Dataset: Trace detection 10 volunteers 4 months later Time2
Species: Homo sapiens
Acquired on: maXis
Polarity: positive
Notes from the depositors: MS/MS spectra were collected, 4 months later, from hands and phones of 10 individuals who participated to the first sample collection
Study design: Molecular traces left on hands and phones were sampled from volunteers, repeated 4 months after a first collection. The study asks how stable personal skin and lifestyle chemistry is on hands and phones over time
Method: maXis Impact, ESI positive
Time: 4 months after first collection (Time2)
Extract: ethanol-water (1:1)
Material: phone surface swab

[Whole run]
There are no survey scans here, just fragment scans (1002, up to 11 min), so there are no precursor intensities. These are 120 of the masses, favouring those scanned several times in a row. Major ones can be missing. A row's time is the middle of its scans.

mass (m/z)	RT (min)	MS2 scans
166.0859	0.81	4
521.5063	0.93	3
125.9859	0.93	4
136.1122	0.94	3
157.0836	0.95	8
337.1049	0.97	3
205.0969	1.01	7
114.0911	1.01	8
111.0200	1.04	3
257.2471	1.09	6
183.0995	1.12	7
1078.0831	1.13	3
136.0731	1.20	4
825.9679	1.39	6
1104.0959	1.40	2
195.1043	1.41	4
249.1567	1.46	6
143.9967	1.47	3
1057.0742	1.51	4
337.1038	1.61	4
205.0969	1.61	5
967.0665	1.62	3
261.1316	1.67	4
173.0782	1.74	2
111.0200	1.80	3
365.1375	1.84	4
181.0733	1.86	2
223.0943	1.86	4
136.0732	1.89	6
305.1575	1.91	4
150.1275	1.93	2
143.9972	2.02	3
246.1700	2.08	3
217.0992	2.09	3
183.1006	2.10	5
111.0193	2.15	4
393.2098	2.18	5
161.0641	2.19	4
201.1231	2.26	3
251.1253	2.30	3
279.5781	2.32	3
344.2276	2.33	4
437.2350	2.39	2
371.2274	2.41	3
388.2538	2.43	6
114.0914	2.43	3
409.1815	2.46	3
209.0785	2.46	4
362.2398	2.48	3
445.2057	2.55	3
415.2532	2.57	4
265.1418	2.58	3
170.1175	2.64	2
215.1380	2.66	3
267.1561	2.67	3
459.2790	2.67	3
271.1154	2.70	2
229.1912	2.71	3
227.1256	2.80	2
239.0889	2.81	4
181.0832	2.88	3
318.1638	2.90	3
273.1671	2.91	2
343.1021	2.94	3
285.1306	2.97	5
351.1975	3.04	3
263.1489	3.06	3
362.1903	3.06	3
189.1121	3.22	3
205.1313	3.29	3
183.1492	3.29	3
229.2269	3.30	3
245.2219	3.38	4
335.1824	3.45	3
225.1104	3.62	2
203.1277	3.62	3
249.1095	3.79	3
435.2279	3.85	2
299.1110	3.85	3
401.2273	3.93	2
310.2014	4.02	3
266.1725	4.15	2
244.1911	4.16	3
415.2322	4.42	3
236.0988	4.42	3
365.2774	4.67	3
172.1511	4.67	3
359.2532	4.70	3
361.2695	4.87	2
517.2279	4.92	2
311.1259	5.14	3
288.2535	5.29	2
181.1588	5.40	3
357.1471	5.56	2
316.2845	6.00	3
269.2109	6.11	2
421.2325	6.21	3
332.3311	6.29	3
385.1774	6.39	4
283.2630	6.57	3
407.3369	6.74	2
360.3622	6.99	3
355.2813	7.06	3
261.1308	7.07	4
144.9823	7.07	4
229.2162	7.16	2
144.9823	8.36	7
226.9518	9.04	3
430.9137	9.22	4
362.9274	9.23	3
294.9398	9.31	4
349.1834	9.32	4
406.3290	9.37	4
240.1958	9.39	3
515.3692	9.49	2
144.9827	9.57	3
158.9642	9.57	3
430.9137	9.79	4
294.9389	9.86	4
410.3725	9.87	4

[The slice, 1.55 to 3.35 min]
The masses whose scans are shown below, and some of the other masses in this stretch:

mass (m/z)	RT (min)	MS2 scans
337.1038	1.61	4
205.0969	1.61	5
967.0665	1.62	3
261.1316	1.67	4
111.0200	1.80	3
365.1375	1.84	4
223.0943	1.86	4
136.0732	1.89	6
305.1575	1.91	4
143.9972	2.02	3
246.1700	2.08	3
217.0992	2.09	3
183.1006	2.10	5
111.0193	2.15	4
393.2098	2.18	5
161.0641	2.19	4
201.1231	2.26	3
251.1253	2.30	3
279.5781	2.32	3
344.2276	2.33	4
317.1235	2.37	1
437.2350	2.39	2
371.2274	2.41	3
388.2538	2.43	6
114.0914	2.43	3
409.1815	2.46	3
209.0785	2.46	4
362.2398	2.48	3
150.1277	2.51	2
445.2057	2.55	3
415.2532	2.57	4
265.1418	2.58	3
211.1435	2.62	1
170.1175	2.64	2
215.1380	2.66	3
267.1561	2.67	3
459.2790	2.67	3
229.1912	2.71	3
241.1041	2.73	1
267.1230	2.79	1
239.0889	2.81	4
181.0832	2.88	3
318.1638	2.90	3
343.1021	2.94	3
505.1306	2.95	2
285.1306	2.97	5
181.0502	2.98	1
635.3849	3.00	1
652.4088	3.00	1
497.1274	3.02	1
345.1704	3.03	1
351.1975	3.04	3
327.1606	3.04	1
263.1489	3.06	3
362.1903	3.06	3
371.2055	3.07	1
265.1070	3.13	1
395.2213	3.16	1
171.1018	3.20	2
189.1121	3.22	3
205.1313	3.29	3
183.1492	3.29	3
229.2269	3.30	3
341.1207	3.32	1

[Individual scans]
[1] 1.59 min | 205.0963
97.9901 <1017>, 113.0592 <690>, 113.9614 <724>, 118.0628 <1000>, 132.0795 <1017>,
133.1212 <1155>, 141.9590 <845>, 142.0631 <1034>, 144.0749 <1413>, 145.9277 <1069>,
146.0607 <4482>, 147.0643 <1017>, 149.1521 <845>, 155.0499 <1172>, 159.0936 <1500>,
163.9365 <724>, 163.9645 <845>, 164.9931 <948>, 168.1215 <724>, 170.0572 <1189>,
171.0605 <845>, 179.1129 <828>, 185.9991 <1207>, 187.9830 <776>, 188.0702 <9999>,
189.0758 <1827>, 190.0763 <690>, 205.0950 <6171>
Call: Ion formula C11H13N2O2+; adduct and structure open.
Ranked candidates for C11H12N2O2 [M+H]+:
  Tryptophan, NC(Cc1c[nH]c2ccccc12)C(=O)O 0.18
  something else 0.82
Assigned peaks:
  113.0592 = C6H9O2+
  132.0795 = C9H10N+
  142.0631 = C10H8N+
  146.0607 = C9H8NO+
  188.0702 = C11H10NO2+
  205.0950 = precursor

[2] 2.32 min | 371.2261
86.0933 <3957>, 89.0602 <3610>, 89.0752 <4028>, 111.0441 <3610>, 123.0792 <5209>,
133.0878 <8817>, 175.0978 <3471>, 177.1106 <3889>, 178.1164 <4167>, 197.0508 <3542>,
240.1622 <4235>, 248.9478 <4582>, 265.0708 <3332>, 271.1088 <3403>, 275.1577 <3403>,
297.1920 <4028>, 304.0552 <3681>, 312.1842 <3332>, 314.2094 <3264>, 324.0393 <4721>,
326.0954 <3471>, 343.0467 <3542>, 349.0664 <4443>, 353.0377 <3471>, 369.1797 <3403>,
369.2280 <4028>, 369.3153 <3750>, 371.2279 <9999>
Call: Ion formula probably C16H35O9+. A better scan would help confirm this. Some main peaks are unassigned, so the spectrum may be mixed.

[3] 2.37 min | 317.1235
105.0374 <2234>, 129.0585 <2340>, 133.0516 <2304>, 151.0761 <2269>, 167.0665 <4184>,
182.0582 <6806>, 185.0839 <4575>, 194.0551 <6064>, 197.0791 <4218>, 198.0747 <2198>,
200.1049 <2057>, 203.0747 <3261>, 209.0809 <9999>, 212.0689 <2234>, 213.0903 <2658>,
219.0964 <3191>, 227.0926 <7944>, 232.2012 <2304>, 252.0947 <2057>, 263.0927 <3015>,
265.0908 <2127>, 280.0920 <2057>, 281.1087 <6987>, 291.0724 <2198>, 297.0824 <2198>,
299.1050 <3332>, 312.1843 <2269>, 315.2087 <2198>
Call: Ion formula probably C14H21O8+. Some main peaks are unassigned, so the spectrum may be mixed.

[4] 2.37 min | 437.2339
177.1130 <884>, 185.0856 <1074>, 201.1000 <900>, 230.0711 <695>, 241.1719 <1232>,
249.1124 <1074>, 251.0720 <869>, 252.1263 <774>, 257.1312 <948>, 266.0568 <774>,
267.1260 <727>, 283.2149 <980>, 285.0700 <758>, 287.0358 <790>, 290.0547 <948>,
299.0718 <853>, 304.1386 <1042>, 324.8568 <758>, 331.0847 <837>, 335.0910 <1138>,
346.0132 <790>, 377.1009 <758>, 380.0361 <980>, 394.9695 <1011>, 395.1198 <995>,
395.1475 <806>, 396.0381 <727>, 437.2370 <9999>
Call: Ion formula C18H38NaO10+; adduct and structure open. This ion alone may not settle the call.

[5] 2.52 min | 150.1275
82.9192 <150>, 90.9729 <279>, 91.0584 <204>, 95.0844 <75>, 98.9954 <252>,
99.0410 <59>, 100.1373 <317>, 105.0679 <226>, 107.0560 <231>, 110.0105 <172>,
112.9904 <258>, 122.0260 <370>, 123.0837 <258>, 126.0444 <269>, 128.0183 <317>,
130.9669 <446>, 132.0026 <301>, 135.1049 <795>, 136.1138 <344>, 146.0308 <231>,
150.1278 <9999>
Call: Ion formula probably C10H16N+.

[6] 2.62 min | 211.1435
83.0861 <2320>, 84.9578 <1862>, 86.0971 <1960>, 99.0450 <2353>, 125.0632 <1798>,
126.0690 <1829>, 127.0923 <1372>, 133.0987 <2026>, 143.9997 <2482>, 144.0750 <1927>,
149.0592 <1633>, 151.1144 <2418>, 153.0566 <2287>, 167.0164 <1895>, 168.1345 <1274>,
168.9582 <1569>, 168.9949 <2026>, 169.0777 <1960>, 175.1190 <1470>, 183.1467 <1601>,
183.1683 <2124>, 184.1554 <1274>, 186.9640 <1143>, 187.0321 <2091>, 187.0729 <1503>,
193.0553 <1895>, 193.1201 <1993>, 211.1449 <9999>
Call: Ion formula probably C11H19N2O2+. This ion alone may not settle the call.

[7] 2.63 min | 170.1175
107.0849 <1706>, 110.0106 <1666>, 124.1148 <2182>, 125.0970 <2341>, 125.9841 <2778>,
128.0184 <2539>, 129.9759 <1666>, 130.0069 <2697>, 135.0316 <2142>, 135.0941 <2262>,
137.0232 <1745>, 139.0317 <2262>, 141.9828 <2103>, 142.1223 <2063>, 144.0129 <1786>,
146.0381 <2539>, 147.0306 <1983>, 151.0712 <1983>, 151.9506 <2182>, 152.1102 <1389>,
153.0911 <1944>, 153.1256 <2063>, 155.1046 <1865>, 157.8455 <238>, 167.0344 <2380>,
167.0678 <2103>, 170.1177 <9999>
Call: Ion formula probably C9H16NO2+. Some main peaks are unassigned, so the spectrum may be mixed.

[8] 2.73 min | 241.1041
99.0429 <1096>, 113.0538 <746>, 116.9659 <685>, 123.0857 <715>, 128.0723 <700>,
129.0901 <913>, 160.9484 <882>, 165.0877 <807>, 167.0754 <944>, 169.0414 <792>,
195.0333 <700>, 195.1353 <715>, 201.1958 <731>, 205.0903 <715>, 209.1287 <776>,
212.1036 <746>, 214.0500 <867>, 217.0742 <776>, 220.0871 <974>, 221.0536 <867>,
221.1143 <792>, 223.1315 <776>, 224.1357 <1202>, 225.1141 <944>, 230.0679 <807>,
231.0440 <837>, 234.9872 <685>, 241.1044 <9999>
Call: Ion formula probably C12H17O5+. Possibly formed in the source.

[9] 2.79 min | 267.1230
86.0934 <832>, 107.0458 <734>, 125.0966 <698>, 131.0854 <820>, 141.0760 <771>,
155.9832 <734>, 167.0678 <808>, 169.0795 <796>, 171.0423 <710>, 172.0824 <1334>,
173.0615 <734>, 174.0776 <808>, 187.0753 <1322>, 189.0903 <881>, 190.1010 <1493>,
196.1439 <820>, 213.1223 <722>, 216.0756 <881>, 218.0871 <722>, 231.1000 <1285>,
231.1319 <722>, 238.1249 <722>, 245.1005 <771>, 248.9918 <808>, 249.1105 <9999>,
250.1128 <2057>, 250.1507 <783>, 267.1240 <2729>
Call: Ion formula probably C14H19O5+. A better scan would help confirm this.
Assigned peaks:
  125.0966 = C8H13O+
  131.0854 = C10H11+
  171.0423 = C11H7O2+
  173.0615 = C11H9O2+
  187.0753 = C12H11O2+
  189.0903 = C12H13O2+
  231.1000 = C14H15O3+
  249.1105 = C14H17O4+
  267.1240 = precursor

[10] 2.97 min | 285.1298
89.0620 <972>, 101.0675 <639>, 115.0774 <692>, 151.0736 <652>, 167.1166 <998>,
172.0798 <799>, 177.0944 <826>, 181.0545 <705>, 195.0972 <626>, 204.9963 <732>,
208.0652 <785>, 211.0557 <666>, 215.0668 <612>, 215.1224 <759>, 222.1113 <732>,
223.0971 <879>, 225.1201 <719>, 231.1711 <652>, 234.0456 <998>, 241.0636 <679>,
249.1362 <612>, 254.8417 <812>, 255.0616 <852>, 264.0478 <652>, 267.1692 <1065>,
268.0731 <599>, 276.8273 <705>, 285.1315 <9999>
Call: Ion formula probably C12H22NaO6+. This ion alone may not settle the call.

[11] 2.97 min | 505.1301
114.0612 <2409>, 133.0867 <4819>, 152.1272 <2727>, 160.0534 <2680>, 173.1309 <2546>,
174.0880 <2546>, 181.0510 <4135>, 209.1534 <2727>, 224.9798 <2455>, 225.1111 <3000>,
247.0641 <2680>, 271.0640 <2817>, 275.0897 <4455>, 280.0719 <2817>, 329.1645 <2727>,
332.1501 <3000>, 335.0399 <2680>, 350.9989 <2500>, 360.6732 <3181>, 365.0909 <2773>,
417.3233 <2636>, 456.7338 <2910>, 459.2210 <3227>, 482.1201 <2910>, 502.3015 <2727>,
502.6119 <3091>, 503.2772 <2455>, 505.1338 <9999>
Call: C22H26NaO12+; most likely C22H26O12 as [M+Na]+. No structure assigned. Class: Tannins. This ion alone may not settle the call.
Assigned peaks:
  133.0867 = C6H13O3+
  181.0510 = C9H9O4+
  247.0641 = C6H15O10+
  271.0640 = C8H15O10+
  505.1338 = precursor

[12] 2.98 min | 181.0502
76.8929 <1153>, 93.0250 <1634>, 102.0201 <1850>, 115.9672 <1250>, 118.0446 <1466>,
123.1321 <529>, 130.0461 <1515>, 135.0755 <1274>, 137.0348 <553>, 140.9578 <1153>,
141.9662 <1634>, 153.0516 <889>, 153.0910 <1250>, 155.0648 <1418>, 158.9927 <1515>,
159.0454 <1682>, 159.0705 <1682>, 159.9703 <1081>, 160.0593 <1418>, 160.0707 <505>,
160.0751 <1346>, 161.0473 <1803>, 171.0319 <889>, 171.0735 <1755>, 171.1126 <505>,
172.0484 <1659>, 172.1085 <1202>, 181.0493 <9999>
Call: Ion formula probably C9H9O4+. A better scan would help confirm this. Some main peaks are unassigned, so the spectrum may be mixed.

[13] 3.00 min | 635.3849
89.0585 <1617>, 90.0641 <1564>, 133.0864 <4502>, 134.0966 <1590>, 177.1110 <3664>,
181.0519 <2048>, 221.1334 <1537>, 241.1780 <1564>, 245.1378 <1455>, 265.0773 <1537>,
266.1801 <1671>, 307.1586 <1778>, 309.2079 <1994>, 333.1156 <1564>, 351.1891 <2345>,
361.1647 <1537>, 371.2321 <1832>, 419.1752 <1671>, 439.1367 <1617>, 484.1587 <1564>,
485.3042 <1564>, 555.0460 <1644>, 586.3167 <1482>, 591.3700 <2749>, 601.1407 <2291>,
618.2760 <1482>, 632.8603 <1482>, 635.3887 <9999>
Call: Likely HO-PEG14-OH, OCCOCCOCCOCCOCCOCCOCCOCCOCCOCCOCCOCCOCCOCCO (C28H58O15, [M+H]+).

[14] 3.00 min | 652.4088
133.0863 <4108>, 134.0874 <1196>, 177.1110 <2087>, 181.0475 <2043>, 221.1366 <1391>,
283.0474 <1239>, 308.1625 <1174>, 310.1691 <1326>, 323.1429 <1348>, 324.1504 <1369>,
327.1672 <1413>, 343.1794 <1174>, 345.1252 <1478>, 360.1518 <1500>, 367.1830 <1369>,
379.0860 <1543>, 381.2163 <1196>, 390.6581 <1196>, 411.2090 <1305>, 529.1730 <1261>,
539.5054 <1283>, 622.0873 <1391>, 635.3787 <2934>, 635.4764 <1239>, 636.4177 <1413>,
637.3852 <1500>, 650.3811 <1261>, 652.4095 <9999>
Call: Comes out with scan 13, and the two masses fit one molecule, C28H58O15, as [M+H]+ there and [M+NH4]+ here. The ion is then C28H62NO15+.

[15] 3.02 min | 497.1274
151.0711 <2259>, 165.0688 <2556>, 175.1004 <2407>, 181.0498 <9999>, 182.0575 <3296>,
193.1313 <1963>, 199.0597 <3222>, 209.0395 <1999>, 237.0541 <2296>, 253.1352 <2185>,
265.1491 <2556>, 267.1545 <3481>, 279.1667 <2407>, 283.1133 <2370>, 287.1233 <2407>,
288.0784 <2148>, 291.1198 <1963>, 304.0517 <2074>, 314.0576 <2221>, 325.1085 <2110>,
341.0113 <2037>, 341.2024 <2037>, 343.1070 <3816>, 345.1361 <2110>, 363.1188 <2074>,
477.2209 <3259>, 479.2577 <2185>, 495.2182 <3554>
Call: Ion formula probably C22H25O13+. A better scan would help confirm this. Some main peaks are unassigned, so the spectrum may be mixed.

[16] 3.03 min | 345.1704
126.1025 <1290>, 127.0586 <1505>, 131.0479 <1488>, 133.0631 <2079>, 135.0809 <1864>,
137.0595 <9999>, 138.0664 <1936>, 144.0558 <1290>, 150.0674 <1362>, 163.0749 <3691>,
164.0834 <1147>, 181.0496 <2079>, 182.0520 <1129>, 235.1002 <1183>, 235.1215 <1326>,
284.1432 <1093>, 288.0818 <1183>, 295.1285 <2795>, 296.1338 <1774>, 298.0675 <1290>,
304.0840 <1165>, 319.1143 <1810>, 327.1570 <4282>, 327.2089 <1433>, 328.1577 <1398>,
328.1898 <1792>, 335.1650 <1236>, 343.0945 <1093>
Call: Ion formula C20H25O5+; adduct and structure open.
Assigned peaks:
  131.0479 = C9H7O+
  133.0631 = C9H9O+
  135.0809 = C9H11O+
  137.0595 = C8H9O2+
  163.0749 = C10H11O2+
  181.0496 = C9H9O4+
  327.1570 = C20H23O4+

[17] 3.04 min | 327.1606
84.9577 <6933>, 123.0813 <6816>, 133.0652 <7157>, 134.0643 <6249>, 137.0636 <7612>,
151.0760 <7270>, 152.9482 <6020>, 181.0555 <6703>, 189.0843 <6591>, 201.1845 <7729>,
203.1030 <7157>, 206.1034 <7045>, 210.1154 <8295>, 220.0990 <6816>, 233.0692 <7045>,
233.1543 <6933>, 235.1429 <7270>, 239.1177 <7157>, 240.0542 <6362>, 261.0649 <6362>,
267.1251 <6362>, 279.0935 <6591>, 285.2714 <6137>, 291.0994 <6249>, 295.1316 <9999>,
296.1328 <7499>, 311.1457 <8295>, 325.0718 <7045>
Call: Ion formula probably C20H23O4+. A better scan would help confirm this. Some main peaks are unassigned, so the spectrum may be mixed.

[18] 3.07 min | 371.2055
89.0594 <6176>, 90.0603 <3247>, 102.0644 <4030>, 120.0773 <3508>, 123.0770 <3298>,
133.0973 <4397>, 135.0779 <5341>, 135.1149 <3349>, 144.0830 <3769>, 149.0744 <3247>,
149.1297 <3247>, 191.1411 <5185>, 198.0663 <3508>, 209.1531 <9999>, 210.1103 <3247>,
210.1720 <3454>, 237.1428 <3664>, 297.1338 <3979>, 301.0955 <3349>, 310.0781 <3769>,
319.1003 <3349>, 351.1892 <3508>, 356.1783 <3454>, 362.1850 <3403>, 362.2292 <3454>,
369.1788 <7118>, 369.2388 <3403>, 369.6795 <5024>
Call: Ion formula probably C19H31O7+. A better scan would help confirm this. Some main peaks are unassigned, so the spectrum may be mixed.

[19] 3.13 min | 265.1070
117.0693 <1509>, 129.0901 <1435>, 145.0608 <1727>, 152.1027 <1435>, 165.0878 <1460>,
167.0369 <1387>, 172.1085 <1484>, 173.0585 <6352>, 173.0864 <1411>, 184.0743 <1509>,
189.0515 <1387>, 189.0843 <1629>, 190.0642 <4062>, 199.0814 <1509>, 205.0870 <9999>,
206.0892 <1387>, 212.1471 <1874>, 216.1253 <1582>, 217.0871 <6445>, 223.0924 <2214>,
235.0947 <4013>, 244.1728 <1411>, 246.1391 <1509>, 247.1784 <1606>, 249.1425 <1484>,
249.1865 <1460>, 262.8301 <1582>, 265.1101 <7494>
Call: Ion formula probably C14H17O5+.

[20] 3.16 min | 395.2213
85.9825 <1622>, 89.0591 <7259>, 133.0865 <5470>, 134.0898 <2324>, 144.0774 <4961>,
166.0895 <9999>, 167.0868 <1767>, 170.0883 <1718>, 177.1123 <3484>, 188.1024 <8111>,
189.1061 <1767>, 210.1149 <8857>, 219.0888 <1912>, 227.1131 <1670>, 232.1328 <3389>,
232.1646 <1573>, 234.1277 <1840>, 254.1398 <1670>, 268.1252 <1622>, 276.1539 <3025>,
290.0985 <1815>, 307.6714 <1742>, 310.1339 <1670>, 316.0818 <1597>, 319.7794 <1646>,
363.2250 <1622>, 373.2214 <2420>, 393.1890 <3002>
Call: Ion formula probably C18H35O9+. This ion alone may not settle the call.

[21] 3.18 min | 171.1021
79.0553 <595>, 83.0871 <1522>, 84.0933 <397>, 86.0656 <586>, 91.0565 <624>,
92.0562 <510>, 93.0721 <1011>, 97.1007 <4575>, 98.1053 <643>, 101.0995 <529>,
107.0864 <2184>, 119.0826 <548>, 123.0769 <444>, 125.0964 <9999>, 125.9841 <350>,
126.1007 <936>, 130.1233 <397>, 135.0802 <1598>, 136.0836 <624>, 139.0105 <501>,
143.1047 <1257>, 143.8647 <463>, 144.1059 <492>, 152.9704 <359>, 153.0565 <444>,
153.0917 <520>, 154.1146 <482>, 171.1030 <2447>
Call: Ion formula C9H15O3+; adduct and structure open.
Ranked candidates for C9H14O3 [M+H]+:
  3-butyl-3-methyloxolane-2,5-dione, CCCCC1(C)CC(=O)OC1=O 0.05
  3,3,4,4-tetramethyloxane-2,6-dione, CC1(C)CC(=O)OC(=O)C1(C)C 0.05
  3-methyl-3-propyloxane-2,6-dione, CCCC1(C)CCC(=O)OC1=O 0.03
  something else 0.87
Assigned peaks:
  79.0553 = C6H7+
  83.0871 = C6H11+
  97.1007 = C7H13+
  107.0864 = C8H11+
  125.0964 = C8H13O+
  135.0802 = C9H11O+
  143.1047 = C8H15O2+
  153.0917 = C9H13O2+
  171.1030 = precursor

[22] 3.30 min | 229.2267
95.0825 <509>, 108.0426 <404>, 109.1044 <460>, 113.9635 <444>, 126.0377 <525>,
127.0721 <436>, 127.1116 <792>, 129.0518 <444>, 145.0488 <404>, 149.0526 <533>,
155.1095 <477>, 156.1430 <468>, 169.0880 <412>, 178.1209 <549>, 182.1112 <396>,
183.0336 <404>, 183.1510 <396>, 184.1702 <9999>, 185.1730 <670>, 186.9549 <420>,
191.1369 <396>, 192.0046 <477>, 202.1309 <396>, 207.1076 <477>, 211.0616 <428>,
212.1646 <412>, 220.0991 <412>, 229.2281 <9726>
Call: Ion formula probably C13H29N2O+. This spectrum alone may not be enough to confirm it.
Ranked candidates for C13H28N2O [M+H]+:
  N-[3-(dimethylamino)propyl]octanamide, CCCCCCCC(=O)NCCCN(C)C 0.48
  something else 0.52
Assigned peaks:
  127.1116 = C8H15O+
  184.1702 = C11H22NO+
  229.2281 = precursor

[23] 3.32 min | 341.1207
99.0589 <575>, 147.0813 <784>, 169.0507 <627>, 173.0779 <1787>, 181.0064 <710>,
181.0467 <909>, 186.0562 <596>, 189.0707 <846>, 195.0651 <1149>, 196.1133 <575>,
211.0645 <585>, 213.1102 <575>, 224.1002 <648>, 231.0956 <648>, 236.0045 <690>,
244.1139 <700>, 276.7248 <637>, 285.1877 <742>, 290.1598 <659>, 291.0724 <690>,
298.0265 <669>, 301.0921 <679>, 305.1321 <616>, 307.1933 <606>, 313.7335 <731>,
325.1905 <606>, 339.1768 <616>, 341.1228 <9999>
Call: Ion formula probably C14H22NaO8+.

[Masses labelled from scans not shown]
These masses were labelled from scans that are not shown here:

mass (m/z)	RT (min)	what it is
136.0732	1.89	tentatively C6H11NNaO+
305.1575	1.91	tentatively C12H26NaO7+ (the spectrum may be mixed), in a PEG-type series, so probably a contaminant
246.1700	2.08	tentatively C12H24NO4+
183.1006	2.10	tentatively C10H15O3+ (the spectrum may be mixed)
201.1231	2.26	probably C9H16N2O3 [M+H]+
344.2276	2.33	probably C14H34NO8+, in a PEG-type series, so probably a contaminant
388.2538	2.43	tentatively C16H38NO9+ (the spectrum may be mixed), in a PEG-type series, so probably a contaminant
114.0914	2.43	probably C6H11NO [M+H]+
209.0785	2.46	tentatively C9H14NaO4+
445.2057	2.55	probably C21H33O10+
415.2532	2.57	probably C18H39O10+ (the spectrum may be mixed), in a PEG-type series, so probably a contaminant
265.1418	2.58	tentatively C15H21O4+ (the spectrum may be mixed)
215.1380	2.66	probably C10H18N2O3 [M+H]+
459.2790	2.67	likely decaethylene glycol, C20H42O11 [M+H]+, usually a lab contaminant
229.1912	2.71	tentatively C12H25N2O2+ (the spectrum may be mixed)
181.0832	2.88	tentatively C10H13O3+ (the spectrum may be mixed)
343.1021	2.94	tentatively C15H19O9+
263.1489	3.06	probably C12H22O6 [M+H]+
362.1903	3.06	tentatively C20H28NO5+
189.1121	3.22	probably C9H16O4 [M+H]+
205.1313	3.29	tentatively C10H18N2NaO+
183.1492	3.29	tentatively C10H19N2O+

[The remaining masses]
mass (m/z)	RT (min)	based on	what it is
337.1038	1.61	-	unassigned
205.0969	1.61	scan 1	C11H13N2O2+
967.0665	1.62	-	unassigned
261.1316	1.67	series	likely a PEG-type polymer or detergent, one of a series with steps of C2H4O
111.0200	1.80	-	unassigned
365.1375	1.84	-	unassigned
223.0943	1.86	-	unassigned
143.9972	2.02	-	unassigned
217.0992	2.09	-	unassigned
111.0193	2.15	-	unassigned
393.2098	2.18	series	likely a PEG-type polymer or detergent, one of a series with steps of C2H4O
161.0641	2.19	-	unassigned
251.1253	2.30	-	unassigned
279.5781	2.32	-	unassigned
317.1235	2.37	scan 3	tentatively C14H21O8+ (the spectrum may be mixed)
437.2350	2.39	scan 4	probably C18H38NaO10+, in a PEG-type series, so probably a contaminant
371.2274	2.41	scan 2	tentatively C16H35O9+ (the spectrum may be mixed), in a PEG-type series, so probably a contaminant
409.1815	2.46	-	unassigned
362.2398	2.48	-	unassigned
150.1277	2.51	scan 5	tentatively C10H16N+
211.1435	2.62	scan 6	tentatively C11H19N2O2+
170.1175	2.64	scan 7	tentatively C9H16NO2+ (the spectrum may be mixed)
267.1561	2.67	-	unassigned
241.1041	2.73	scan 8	tentatively C12H17O5+
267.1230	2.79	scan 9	tentatively C14H19O5+
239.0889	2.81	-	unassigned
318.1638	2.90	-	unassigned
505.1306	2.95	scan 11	probably C22H26O12 [M+Na]+
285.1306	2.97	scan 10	tentatively C12H22NaO6+
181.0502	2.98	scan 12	tentatively C9H9O4+ (the spectrum may be mixed)
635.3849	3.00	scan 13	likely HO-PEG14-OH, C28H58O15 [M+H]+, usually a lab contaminant
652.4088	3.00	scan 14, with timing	probably [M+NH4]+ of the molecule that gives 635.3849 (likely HO-PEG14-OH), usually a lab contaminant
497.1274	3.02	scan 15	tentatively C22H25O13+ (the spectrum may be mixed)
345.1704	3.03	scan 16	C20H25O5+
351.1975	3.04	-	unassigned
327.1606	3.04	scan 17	tentatively C20H23O4+ (the spectrum may be mixed)
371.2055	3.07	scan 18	tentatively C19H31O7+ (the spectrum may be mixed)
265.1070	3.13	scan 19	tentatively C14H17O5+
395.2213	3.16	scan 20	tentatively C18H35O9+
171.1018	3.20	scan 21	C9H15O3+
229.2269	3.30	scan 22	tentatively C13H29N2O+
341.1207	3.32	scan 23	tentatively C14H22NaO8+

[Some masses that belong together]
- At 3.00 min, 2 masses probably come from one molecule, likely HO-PEG14-OH (C28H58O15), usually a lab contaminant: 635.3849 [M+H]+ and 652.4088 [M+NH4]+.